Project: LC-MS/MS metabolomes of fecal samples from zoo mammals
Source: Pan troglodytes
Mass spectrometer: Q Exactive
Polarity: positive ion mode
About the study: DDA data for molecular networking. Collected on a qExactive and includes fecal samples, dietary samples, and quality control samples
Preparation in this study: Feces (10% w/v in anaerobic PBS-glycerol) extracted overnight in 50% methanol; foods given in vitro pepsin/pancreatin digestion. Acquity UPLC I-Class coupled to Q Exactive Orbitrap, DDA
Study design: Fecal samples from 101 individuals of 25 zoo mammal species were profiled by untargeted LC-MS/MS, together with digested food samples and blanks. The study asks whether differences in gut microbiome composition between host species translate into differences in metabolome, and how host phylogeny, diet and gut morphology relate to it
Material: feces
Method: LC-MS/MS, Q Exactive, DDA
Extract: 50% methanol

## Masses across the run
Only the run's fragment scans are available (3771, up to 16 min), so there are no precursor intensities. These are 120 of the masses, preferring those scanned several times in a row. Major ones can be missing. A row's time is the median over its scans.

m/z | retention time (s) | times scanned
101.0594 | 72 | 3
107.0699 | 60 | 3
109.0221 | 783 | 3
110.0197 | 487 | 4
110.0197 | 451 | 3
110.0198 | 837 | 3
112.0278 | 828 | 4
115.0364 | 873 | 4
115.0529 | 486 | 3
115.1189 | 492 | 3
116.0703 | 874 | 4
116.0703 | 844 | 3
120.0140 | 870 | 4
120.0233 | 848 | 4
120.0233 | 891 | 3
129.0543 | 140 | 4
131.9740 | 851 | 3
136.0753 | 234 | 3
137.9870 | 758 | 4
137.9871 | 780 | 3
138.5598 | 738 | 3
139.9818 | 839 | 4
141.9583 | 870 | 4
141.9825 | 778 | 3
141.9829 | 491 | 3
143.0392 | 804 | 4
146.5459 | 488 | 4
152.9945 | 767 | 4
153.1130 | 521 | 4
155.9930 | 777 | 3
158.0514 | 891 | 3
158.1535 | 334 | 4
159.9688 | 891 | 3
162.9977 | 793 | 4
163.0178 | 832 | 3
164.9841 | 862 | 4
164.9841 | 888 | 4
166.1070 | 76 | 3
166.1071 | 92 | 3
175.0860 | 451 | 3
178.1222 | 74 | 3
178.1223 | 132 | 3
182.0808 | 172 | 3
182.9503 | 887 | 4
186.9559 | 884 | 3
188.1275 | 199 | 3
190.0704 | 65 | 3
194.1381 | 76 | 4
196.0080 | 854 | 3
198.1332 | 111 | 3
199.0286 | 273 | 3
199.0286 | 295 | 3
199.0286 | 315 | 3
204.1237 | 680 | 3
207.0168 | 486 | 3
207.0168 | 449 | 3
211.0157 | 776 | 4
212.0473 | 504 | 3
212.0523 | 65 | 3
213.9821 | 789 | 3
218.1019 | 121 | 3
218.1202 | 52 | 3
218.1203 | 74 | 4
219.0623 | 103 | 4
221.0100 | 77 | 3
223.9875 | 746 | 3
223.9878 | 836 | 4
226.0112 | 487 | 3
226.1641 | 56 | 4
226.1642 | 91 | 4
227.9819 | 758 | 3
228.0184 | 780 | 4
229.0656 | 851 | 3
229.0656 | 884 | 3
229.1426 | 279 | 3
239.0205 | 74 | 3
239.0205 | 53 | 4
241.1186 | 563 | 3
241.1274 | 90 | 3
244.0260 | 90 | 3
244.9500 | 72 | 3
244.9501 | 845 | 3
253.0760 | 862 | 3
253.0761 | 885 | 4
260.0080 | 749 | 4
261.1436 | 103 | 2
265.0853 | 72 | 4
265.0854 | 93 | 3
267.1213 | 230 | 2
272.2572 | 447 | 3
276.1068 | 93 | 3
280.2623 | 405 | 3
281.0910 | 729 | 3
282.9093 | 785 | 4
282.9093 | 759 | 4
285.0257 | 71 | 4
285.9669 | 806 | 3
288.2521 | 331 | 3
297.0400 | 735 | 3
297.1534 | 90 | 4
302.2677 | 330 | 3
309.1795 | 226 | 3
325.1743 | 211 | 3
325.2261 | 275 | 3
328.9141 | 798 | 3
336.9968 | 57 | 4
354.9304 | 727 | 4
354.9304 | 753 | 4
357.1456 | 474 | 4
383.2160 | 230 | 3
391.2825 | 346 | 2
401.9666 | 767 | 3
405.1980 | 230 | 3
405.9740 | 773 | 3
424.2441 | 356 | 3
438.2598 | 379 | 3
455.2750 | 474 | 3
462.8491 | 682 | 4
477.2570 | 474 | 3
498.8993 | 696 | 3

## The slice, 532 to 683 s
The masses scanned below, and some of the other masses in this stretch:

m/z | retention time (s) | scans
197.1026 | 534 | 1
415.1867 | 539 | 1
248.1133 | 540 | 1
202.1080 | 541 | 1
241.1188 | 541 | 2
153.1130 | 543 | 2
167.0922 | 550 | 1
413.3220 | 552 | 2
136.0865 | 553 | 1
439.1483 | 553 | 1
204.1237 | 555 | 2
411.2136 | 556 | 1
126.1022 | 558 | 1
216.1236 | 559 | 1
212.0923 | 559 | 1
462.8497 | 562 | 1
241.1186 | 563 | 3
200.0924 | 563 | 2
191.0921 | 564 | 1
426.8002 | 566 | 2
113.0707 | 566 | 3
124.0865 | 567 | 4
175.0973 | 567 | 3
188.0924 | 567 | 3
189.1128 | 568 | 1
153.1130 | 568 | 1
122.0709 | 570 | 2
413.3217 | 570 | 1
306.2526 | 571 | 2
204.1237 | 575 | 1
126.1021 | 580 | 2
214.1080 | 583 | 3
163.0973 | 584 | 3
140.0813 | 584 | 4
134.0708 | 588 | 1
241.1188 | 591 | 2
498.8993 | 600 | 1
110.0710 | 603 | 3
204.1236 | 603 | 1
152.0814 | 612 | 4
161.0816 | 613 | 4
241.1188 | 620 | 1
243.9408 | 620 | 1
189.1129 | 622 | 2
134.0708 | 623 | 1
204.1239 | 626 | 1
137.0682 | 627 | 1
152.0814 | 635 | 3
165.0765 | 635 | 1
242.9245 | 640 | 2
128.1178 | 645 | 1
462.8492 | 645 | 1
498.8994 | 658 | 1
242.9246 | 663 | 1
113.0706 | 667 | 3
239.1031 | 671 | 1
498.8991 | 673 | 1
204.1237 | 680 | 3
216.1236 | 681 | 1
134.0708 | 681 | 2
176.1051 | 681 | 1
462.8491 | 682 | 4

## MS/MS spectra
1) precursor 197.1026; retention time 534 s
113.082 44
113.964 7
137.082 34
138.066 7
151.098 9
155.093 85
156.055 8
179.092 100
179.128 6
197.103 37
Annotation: Likely formula C8H12N4O2 ([M+H]+, ion C8H13N4O2+). Confidence 0.96.
Fragment ions: m/z 113.082 C4H9N4+ (C4H4O2 lost) | m/z 137.082 C6H9N4+ (C2H4O2 lost) | m/z 138.066 C6H8N3O+ (C2H5NO lost) | m/z 151.098 C7H11N4+ (CH2O2 lost) | m/z 155.093 C6H11N4O+ (C2H2O lost) | m/z 179.092 C8H11N4O+ (H2O lost) | m/z 197.103 C8H13N4O2+ (precursor)

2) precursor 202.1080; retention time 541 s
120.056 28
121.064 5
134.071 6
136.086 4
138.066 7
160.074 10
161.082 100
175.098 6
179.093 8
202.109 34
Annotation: Composition C10H12N5+; not identified further. Confidence 0.99.
Fragment ions: m/z 120.056 C6H6N3+ (C4H6N2 lost) | m/z 134.071 C7H8N3+ (C3H4N2 lost) | m/z 160.074 C8H8N4+• | m/z 161.082 C8H9N4+ (C2H3N lost) | m/z 175.098 C9H11N4+ (HCN lost) | m/z 202.109 C10H12N5+ (precursor)

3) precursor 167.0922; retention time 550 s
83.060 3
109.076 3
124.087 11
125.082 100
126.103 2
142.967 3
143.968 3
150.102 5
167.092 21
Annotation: Likely formula C7H10N4O ([M+H]+, ion C7H11N4O+). Confidence 0.94.
Chance of each structure for C7H10N4O [M+H]+: 0.06 CC(=O)Nc1nc(C)nc(C)n1 (in silico) | 0.05 CC(=O)Nc1nnc(C)c(C)n1 (in silico) | 0.04 N-[6-(methylamino)pyrimidin-4-yl]acetamide, CNc1cc(NC(C)=O)ncn1 | 0.85 something else
Fragment ions: m/z 124.087 C6H10N3+ (HNCO lost) | m/z 125.082 C5H9N4+ (C2H2O lost) | m/z 167.092 C7H11N4O+ (precursor)

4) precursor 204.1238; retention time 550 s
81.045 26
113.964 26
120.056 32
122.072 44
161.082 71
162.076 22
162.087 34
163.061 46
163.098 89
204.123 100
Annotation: Composition C10H14N5+; not identified further. Confidence 0.98.
Fragment ions: m/z 81.045 C4H5N2+ (C6H9N3 lost) | m/z 120.056 C6H6N3+ (C4H8N2 lost) | m/z 122.072 C6H8N3+ (C4H6N2 lost) | m/z 161.082 C8H9N4+ (C2H5N lost) | m/z 163.098 C8H11N4+ (C2H3N lost) | m/z 204.123 C10H14N5+ (precursor)

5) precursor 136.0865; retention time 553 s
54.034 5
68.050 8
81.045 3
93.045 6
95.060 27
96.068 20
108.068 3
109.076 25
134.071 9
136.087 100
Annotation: Composition C7H10N3+; not identified further. Confidence 1.00.
Fragment ions: m/z 54.034 C3H4N+ (C4H6N2 lost) | m/z 68.050 C4H6N+ (C3H4N2 lost) | m/z 81.045 C4H5N2+ (C3H5N lost) | m/z 93.045 C5H5N2+ (C2H5N lost) | m/z 95.060 C5H7N2+ (C2H3N lost) | m/z 108.068 C6H8N2+• | m/z 109.076 C6H9N2+ (HCN lost) | m/z 136.087 C7H10N3+ (precursor)

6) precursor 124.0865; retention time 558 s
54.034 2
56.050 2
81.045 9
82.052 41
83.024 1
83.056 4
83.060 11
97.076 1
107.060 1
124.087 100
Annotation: Composition C6H10N3+; not identified further. Confidence 1.00.
Fragment ions: m/z 54.034 C3H4N+ (C3H6N2 lost) | m/z 56.050 C3H6N+ (C3H4N2 lost) | m/z 81.045 C4H5N2+ (C2H5N lost) | m/z 83.060 C4H7N2+ (C2H3N lost) | m/z 124.087 C6H10N3+ (precursor)

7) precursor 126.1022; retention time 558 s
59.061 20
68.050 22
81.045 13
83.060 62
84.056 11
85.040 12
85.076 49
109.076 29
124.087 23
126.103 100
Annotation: Composition C6H12N3+; not identified further. Confidence 1.00.
Fragment ions: m/z 59.061 C2H7N2+ (C4H5N lost) | m/z 68.050 C4H6N+ (C2H6N2 lost) | m/z 81.045 C4H5N2+ (C2H7N lost) | m/z 83.060 C4H7N2+ (C2H5N lost) | m/z 84.056 C3H6N3+ (C3H6 lost) | m/z 85.076 C4H9N2+ (C2H3N lost) | m/z 109.076 C6H9N2+ (NH3 lost) | m/z 126.103 C6H12N3+ (precursor)

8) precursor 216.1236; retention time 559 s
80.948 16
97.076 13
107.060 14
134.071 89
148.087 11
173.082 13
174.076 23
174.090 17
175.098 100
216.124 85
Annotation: Composition C11H14N5+; not identified further. Confidence 0.95.
Fragment ions: m/z 97.076 C5H9N2+ (C6H5N3 lost) | m/z 107.060 C6H7N2+ (C5H7N3 lost) | m/z 134.071 C7H8N3+ (C4H6N2 lost) | m/z 148.087 C8H10N3+ (C3H4N2 lost) | m/z 173.082 C9H9N4+ (C2H5N lost) | m/z 174.090 C9H10N4+• | m/z 175.098 C9H11N4+ (C2H3N lost) | m/z 216.124 C11H14N5+ (precursor)

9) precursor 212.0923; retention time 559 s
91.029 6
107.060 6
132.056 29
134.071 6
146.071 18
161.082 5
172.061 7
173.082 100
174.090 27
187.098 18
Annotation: C11H10N5+ fits the precursor's mass; [M+H]+ of C11H9N5. Structure not assigned.
Fragment ions: m/z 91.029 C5H3N2+ (C6H7N3 lost) | m/z 107.060 C6H7N2+ (C5H3N3 lost) | m/z 132.056 C7H6N3+ (C4H4N2 lost) | m/z 134.071 C7H8N3+ (C4H2N2 lost) | m/z 146.071 C8H8N3+ (C3H2N2 lost) | m/z 172.061 C8H6N5+ (C3H4 lost) | m/z 173.082 C9H9N4+ (C2HN lost)

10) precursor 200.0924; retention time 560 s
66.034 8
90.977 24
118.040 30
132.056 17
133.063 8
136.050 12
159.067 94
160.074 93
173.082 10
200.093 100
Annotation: Composition C10H10N5+; not identified further. Confidence 0.95.
Fragment ions: m/z 66.034 C4H4N+ (C6H6N4 lost) | m/z 118.040 C6H4N3+ (C4H6N2 lost) | m/z 132.056 C7H6N3+ (C3H4N2 lost) | m/z 159.067 C8H7N4+ (C2H3N lost) | m/z 160.074 C8H8N4+• | m/z 173.082 C9H9N4+ (HCN lost) | m/z 200.093 C10H10N5+ (precursor)

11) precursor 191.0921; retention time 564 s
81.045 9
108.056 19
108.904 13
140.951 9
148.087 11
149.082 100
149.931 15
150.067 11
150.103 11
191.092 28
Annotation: Composition C9H11N4O+; not identified further. Confidence 0.99.
Fragment ions: m/z 81.045 C4H5N2+ (C5H6N2O lost) | m/z 108.056 C5H6N3+ (C4H5NO lost) | m/z 148.087 C8H10N3+ (HNCO lost) | m/z 149.082 C7H9N4+ (C2H2O lost) | m/z 150.067 C7H8N3O+ (C2H3N lost) | m/z 191.092 C9H11N4O+ (precursor)

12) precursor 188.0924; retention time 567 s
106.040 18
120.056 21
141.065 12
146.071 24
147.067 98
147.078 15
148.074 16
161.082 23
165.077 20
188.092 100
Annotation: Composition C9H10N5+; not identified further. Confidence 0.99.
Fragment ions: m/z 106.040 C5H4N3+ (C4H6N2 lost) | m/z 120.056 C6H6N3+ (C3H4N2 lost) | m/z 146.071 C8H8N3+ (CH2N2 lost) | m/z 147.067 C7H7N4+ (C2H3N lost) | m/z 147.078 C8H9N3+• | m/z 148.074 C7H8N4+• | m/z 161.082 C8H9N4+ (HCN lost) | m/z 188.092 C9H10N5+ (precursor)

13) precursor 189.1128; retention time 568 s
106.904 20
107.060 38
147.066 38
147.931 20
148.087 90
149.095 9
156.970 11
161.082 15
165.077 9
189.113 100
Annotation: Composition C10H13N4+; not identified further. Confidence 0.91.
Fragment ions: m/z 107.060 C6H7N2+ (C4H6N2 lost) | m/z 147.066 C7H7N4+ (C3H6 lost) | m/z 148.087 C8H10N3+ (C2H3N lost) | m/z 161.082 C8H9N4+ (C2H4 lost) | m/z 189.113 C10H13N4+ (precursor)

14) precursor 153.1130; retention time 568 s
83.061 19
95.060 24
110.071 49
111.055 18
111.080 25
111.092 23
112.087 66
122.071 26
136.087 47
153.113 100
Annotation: Composition C7H13N4+; not identified further. Confidence 0.98.
Fragment ions: m/z 83.061 C4H7N2+ (C3H6N2 lost) | m/z 95.060 C5H7N2+ (C2H6N2 lost) | m/z 110.071 C5H8N3+ (C2H5N lost) | m/z 111.092 C6H11N2+ (CH2N2 lost) | m/z 112.087 C5H10N3+ (C2H3N lost) | m/z 122.071 C6H8N3+ (CH5N lost) | m/z 136.087 C7H10N3+ (NH3 lost) | m/z 153.113 C7H13N4+ (precursor)

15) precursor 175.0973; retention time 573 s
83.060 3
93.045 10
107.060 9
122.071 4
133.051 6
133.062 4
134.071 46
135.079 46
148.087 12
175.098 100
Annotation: Composition C9H11N4+; not identified further. Confidence 0.97.
Fragment ions: m/z 83.060 C4H7N2+ (C5H4N2 lost) | m/z 93.045 C5H5N2+ (C4H6N2 lost) | m/z 107.060 C6H7N2+ (C3H4N2 lost) | m/z 122.071 C6H8N3+ (C3H3N lost) | m/z 133.051 C6H5N4+ (C3H6 lost) | m/z 134.071 C7H8N3+ (C2H3N lost) | m/z 135.079 C7H9N3+• | m/z 148.087 C8H10N3+ (HCN lost) | m/z 175.098 C9H11N4+ (precursor)

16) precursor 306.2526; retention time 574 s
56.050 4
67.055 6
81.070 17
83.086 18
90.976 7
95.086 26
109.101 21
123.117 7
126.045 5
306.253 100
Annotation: Composition C18H32N3O+; not identified further. Confidence 0.99.
Fragment ions: m/z 56.050 C3H6N+ | m/z 67.055 C5H7+ | m/z 81.070 C6H9+ | m/z 83.086 C6H11+ | m/z 95.086 C7H11+ | m/z 109.101 C8H13+ (C10H19N3O lost) | m/z 123.117 C9H15+ (C9H17N3O lost) | m/z 306.253 C18H32N3O+ (precursor)

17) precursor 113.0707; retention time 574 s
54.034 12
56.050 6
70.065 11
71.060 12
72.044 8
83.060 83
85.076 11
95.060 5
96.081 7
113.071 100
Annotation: Likely formula C5H8N2O ([M+H]+, ion C5H9N2O+). Confidence 0.77.
Fragment ions: m/z 54.034 C3H4N+ (C2H5NO lost) | m/z 56.050 C3H6N+ (C2H3NO lost) | m/z 70.065 C4H8N+ (HNCO lost) | m/z 71.060 C3H7N2+ (C2H2O lost) | m/z 72.044 C3H6NO+ (C2H3N lost) | m/z 83.060 C4H7N2+ (CH2O lost) | m/z 85.076 C4H9N2+ (CO lost) | m/z 95.060 C5H7N2+ (H2O lost) | m/z 113.071 C5H9N2O+ (precursor)

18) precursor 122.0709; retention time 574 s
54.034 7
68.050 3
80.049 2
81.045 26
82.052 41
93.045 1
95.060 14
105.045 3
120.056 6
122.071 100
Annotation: Composition C6H8N3+; not identified further. Confidence 1.00.
Fragment ions: m/z 54.034 C3H4N+ (C3H4N2 lost) | m/z 68.050 C4H6N+ (C2H2N2 lost) | m/z 81.045 C4H5N2+ (C2H3N lost) | m/z 95.060 C5H7N2+ (HCN lost) | m/z 105.045 C6H5N2+ (NH3 lost) | m/z 122.071 C6H8N3+ (precursor)

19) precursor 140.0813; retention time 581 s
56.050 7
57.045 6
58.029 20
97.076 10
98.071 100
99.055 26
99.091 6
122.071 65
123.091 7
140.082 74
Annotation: Composition C6H10N3O+; not identified further. Confidence 0.99.
Fragment ions: m/z 56.050 C3H6N+ (C3H4N2O lost) | m/z 57.045 C2H5N2+ (C4H5NO lost) | m/z 58.029 C2H4NO+ (C4H6N2 lost) | m/z 97.076 C5H9N2+ (HNCO lost) | m/z 98.071 C4H8N3+ (C2H2O lost) | m/z 99.055 C4H7N2O+ (C2H3N lost) | m/z 122.071 C6H8N3+ (H2O lost) | m/z 140.082 C6H10N3O+ (precursor)

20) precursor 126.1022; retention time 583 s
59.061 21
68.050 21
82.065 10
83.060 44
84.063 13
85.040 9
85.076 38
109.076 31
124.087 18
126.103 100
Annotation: Composition C6H12N3+; not identified further. Confidence 1.00.
Fragment ions: m/z 59.061 C2H7N2+ (C4H5N lost) | m/z 68.050 C4H6N+ (C2H6N2 lost) | m/z 82.065 C5H8N+ (CH4N2 lost) | m/z 83.060 C4H7N2+ (C2H5N lost) | m/z 85.076 C4H9N2+ (C2H3N lost) | m/z 109.076 C6H9N2+ (NH3 lost) | m/z 126.103 C6H12N3+ (precursor)

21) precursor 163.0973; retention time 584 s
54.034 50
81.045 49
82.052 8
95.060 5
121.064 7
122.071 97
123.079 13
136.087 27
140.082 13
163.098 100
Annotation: Composition C8H11N4+; not identified further. Confidence 1.00.
Fragment ions: m/z 54.034 C3H4N+ (C5H7N3 lost) | m/z 81.045 C4H5N2+ (C4H6N2 lost) | m/z 95.060 C5H7N2+ (C3H4N2 lost) | m/z 122.071 C6H8N3+ (C2H3N lost) | m/z 123.079 C6H9N3+• | m/z 136.087 C7H10N3+ (HCN lost) | m/z 163.098 C8H11N4+ (precursor)

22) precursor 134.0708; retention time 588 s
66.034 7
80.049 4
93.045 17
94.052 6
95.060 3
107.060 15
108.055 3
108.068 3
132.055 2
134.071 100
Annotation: Composition C7H8N3+; not identified further. Confidence 1.00.
Fragment ions: m/z 66.034 C4H4N+ (C3H4N2 lost) | m/z 80.049 C5H6N+ (C2H2N2 lost) | m/z 93.045 C5H5N2+ (C2H3N lost) | m/z 94.052 C5H6N2+• | m/z 95.060 C5H7N2+ (C2HN lost) | m/z 107.060 C6H7N2+ (HCN lost) | m/z 108.055 C5H6N3+ (C2H2 lost) | m/z 108.068 C6H8N2+• | m/z 134.071 C7H8N3+ (precursor)

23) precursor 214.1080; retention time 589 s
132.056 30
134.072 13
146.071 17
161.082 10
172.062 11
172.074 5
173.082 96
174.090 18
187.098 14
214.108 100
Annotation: Composition C11H12N5+; not identified further. Confidence 1.00.
Fragment ions: m/z 132.056 C7H6N3+ (C4H6N2 lost) | m/z 134.072 C7H8N3+ (C4H4N2 lost) | m/z 146.071 C8H8N3+ (C3H4N2 lost) | m/z 161.082 C8H9N4+ (C3H3N lost) | m/z 172.062 C8H6N5+ (C3H6 lost) | m/z 173.082 C9H9N4+ (C2H3N lost) | m/z 174.090 C9H10N4+• | m/z 187.098 C10H11N4+ (HCN lost) | m/z 214.108 C11H12N5+ (precursor)

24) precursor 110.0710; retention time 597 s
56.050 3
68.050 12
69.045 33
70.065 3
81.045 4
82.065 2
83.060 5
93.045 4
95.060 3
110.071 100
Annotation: Composition C5H8N3+; not identified further. Confidence 1.00.
Fragment ions: m/z 56.050 C3H6N+ (C2H2N2 lost) | m/z 68.050 C4H6N+ (CH2N2 lost) | m/z 69.045 C3H5N2+ (C2H3N lost) | m/z 70.065 C4H8N+ (CN2 lost) | m/z 81.045 C4H5N2+ (CH3N lost) | m/z 83.060 C4H7N2+ (HCN lost) | m/z 93.045 C5H5N2+ (NH3 lost) | m/z 110.071 C5H8N3+ (precursor)

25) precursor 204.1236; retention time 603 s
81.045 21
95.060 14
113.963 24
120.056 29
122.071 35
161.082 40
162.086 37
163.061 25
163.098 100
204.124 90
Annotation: Composition C10H14N5+; not identified further. Confidence 0.98.
Fragment ions: m/z 81.045 C4H5N2+ (C6H9N3 lost) | m/z 95.060 C5H7N2+ (C5H7N3 lost) | m/z 120.056 C6H6N3+ (C4H8N2 lost) | m/z 122.071 C6H8N3+ (C4H6N2 lost) | m/z 161.082 C8H9N4+ (C2H5N lost) | m/z 163.098 C8H11N4+ (C2H3N lost) | m/z 204.124 C10H14N5+ (precursor)

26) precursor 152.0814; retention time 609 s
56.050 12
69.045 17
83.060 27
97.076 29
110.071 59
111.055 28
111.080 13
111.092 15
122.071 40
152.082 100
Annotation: Composition C7H10N3O+; not identified further. Confidence 0.94.
Fragment ions: m/z 56.050 C3H6N+ (C4H4N2O lost) | m/z 69.045 C3H5N2+ (C4H5NO lost) | m/z 83.060 C4H7N2+ (C3H3NO lost) | m/z 97.076 C5H9N2+ (C2HNO lost) | m/z 110.071 C5H8N3+ (C2H2O lost) | m/z 111.055 C5H7N2O+ (C2H3N lost) | m/z 122.071 C6H8N3+ (CH2O lost) | m/z 152.082 C7H10N3O+ (precursor)

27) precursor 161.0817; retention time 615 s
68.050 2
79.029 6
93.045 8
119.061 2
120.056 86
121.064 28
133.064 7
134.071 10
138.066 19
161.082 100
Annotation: Composition C8H9N4+; not identified further. Confidence 1.00.
Fragment ions: m/z 79.029 C4H3N2+ (C4H6N2 lost) | m/z 93.045 C5H5N2+ (C3H4N2 lost) | m/z 120.056 C6H6N3+ (C2H3N lost) | m/z 121.064 C6H7N3+• | m/z 134.071 C7H8N3+ (HCN lost) | m/z 161.082 C8H9N4+ (precursor)

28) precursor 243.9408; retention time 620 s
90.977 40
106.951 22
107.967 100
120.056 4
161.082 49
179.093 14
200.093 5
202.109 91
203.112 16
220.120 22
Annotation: Reads as salt cluster ion (C2H2NO7Na4+). Confidence 0.96.

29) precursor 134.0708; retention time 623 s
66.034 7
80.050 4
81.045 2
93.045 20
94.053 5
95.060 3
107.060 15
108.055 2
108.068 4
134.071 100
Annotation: Composition C7H8N3+; not identified further. Confidence 1.00.
Fragment ions: m/z 66.034 C4H4N+ (C3H4N2 lost) | m/z 80.050 C5H6N+ (C2H2N2 lost) | m/z 81.045 C4H5N2+ (C3H3N lost) | m/z 93.045 C5H5N2+ (C2H3N lost) | m/z 94.053 C5H6N2+• | m/z 95.060 C5H7N2+ (C2HN lost) | m/z 107.060 C6H7N2+ (HCN lost) | m/z 108.055 C5H6N3+ (C2H2 lost) | m/z 108.068 C6H8N2+• | m/z 134.071 C7H8N3+ (precursor)

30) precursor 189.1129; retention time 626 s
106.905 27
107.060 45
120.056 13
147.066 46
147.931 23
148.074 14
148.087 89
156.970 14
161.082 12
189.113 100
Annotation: Composition C10H13N4+; not identified further. Confidence 0.91.
Fragment ions: m/z 107.060 C6H7N2+ (C4H6N2 lost) | m/z 120.056 C6H6N3+ (C4H7N lost) | m/z 147.066 C7H7N4+ (C3H6 lost) | m/z 148.074 C7H8N4+• | m/z 148.087 C8H10N3+ (C2H3N lost) | m/z 161.082 C8H9N4+ (C2H4 lost) | m/z 189.113 C10H13N4+ (precursor)

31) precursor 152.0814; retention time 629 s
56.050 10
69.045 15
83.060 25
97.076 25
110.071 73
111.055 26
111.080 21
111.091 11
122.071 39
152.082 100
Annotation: Composition C7H10N3O+; not identified further. Confidence 0.94.
Fragment ions: m/z 56.050 C3H6N+ (C4H4N2O lost) | m/z 69.045 C3H5N2+ (C4H5NO lost) | m/z 83.060 C4H7N2+ (C3H3NO lost) | m/z 97.076 C5H9N2+ (C2HNO lost) | m/z 110.071 C5H8N3+ (C2H2O lost) | m/z 111.055 C5H7N2O+ (C2H3N lost) | m/z 122.071 C6H8N3+ (CH2O lost) | m/z 152.082 C7H10N3O+ (precursor)

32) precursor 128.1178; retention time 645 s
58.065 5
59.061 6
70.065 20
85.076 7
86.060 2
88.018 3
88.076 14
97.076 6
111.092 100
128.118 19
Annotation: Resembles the [M+H]+ spectrum of 1-Methylhistamine (Cn1cnc(CCN)c1, m/z 126.1026); the precursor differs by +H2. (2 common, 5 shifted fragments) That gives C6H13N3 ([M+H]+). Treat the relationship as a lead only.
Fragment ions: m/z 58.065 C3H8N+ (C3H6N2 lost) | m/z 70.065 C4H8N+ (C2H6N2 lost) | m/z 97.076 C5H9N2+ (CH5N lost) | m/z 111.092 C6H11N2+ (NH3 lost) | m/z 128.118 C6H14N3+ (precursor)

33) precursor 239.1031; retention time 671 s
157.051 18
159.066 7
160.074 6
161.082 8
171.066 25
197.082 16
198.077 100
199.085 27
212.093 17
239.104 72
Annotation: Best ion formula, uncertain: C12H11N6+. Confidence 0.79.
Fragment ions: m/z 157.051 C8H5N4+ (C4H6N2 lost) | m/z 159.066 C8H7N4+ (C4H4N2 lost) | m/z 161.082 C8H9N4+ (C4H2N2 lost) | m/z 171.066 C9H7N4+ (C3H4N2 lost) | m/z 197.082 C11H9N4+ (CH2N2 lost) | m/z 198.077 C10H8N5+ (C2H3N lost) | m/z 199.085 C10H9N5+• | m/z 212.093 C11H10N5+ (HCN lost) | m/z 239.104 C12H11N6+ (precursor)

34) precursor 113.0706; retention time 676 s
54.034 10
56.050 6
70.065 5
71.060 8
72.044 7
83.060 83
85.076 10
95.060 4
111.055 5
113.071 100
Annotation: Composition C5H9N2O+; not identified further. Confidence 1.00.
Fragment ions: m/z 54.034 C3H4N+ (C2H5NO lost) | m/z 56.050 C3H6N+ (C2H3NO lost) | m/z 70.065 C4H8N+ (HNCO lost) | m/z 71.060 C3H7N2+ (C2H2O lost) | m/z 72.044 C3H6NO+ (C2H3N lost) | m/z 83.060 C4H7N2+ (CH2O lost) | m/z 85.076 C4H9N2+ (CO lost) | m/z 95.060 C5H7N2+ (H2O lost) | m/z 113.071 C5H9N2O+ (precursor)

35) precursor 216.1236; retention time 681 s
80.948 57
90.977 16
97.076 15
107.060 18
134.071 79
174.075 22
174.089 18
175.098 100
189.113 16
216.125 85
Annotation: Composition C11H14N5+; not identified further. Confidence 0.95.
Fragment ions: m/z 97.076 C5H9N2+ (C6H5N3 lost) | m/z 107.060 C6H7N2+ (C5H7N3 lost) | m/z 134.071 C7H8N3+ (C4H6N2 lost) | m/z 174.089 C9H10N4+• | m/z 175.098 C9H11N4+ (C2H3N lost) | m/z 189.113 C10H13N4+ (HCN lost) | m/z 216.125 C11H14N5+ (precursor)

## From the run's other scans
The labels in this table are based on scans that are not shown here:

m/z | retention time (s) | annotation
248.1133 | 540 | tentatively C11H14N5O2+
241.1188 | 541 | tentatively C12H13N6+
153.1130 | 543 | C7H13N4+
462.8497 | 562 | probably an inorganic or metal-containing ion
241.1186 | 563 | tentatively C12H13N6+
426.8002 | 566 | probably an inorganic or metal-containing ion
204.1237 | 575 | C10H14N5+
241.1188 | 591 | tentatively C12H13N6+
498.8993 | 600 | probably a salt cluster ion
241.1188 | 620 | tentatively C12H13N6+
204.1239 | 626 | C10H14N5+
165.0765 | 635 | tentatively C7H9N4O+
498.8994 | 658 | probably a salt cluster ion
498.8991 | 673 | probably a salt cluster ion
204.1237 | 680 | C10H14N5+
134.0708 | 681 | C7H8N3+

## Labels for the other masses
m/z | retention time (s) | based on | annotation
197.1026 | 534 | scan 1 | probably C8H12N4O2 [M+H]+
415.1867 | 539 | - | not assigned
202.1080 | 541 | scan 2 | C10H12N5+
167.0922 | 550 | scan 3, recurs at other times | probably C7H10N4O [M+H]+ (perhaps background, or a peak's tail)
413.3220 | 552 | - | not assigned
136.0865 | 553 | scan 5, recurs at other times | C7H10N3+ (perhaps background, or a peak's tail)
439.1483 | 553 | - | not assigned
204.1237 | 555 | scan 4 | C10H14N5+
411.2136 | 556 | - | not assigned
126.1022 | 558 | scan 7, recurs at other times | C6H12N3+ (perhaps background, or a peak's tail)
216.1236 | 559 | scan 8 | C11H14N5+
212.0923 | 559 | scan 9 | probably C11H9N5 [M+H]+
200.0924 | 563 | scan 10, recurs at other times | C10H10N5+ (perhaps background, or a peak's tail)
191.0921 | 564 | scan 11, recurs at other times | C9H11N4O+ (perhaps background, or a peak's tail)
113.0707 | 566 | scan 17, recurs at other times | probably C5H8N2O [M+H]+ (perhaps background, or a peak's tail)
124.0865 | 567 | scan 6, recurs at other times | C6H10N3+ (perhaps background, or a peak's tail)
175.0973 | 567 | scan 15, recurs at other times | C9H11N4+ (perhaps background, or a peak's tail)
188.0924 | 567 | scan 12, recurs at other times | C9H10N5+ (perhaps background, or a peak's tail)
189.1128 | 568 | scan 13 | C10H13N4+
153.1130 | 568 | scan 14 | C7H13N4+
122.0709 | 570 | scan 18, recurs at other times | C6H8N3+ (perhaps background, or a peak's tail)
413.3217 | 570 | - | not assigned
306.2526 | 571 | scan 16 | C18H32N3O+
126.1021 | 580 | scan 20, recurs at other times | C6H12N3+ (perhaps background, or a peak's tail)
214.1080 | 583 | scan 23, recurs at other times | C11H12N5+ (perhaps background, or a peak's tail)
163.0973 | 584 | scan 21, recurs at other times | C8H11N4+ (perhaps background, or a peak's tail)
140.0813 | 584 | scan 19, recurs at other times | C6H10N3O+ (perhaps background, or a peak's tail)
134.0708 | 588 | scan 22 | C7H8N3+
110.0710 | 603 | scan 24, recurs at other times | C5H8N3+ (perhaps background, or a peak's tail)
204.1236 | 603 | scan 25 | C10H14N5+
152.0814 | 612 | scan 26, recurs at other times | C7H10N3O+ (perhaps background, or a peak's tail)
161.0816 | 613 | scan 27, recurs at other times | C8H9N4+ (perhaps background, or a peak's tail)
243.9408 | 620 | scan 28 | probably a salt cluster ion
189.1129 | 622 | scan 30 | C10H13N4+
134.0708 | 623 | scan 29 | C7H8N3+
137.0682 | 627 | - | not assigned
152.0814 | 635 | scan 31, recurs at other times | C7H10N3O+ (perhaps background, or a peak's tail)
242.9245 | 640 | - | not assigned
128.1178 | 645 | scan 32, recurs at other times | probably C6H13N3 [M+H]+ (perhaps background, or a peak's tail)
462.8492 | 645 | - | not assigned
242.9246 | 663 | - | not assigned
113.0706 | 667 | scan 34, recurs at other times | C5H9N2O+ (perhaps background, or a peak's tail)
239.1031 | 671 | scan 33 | tentatively C12H11N6+
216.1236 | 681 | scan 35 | C11H14N5+
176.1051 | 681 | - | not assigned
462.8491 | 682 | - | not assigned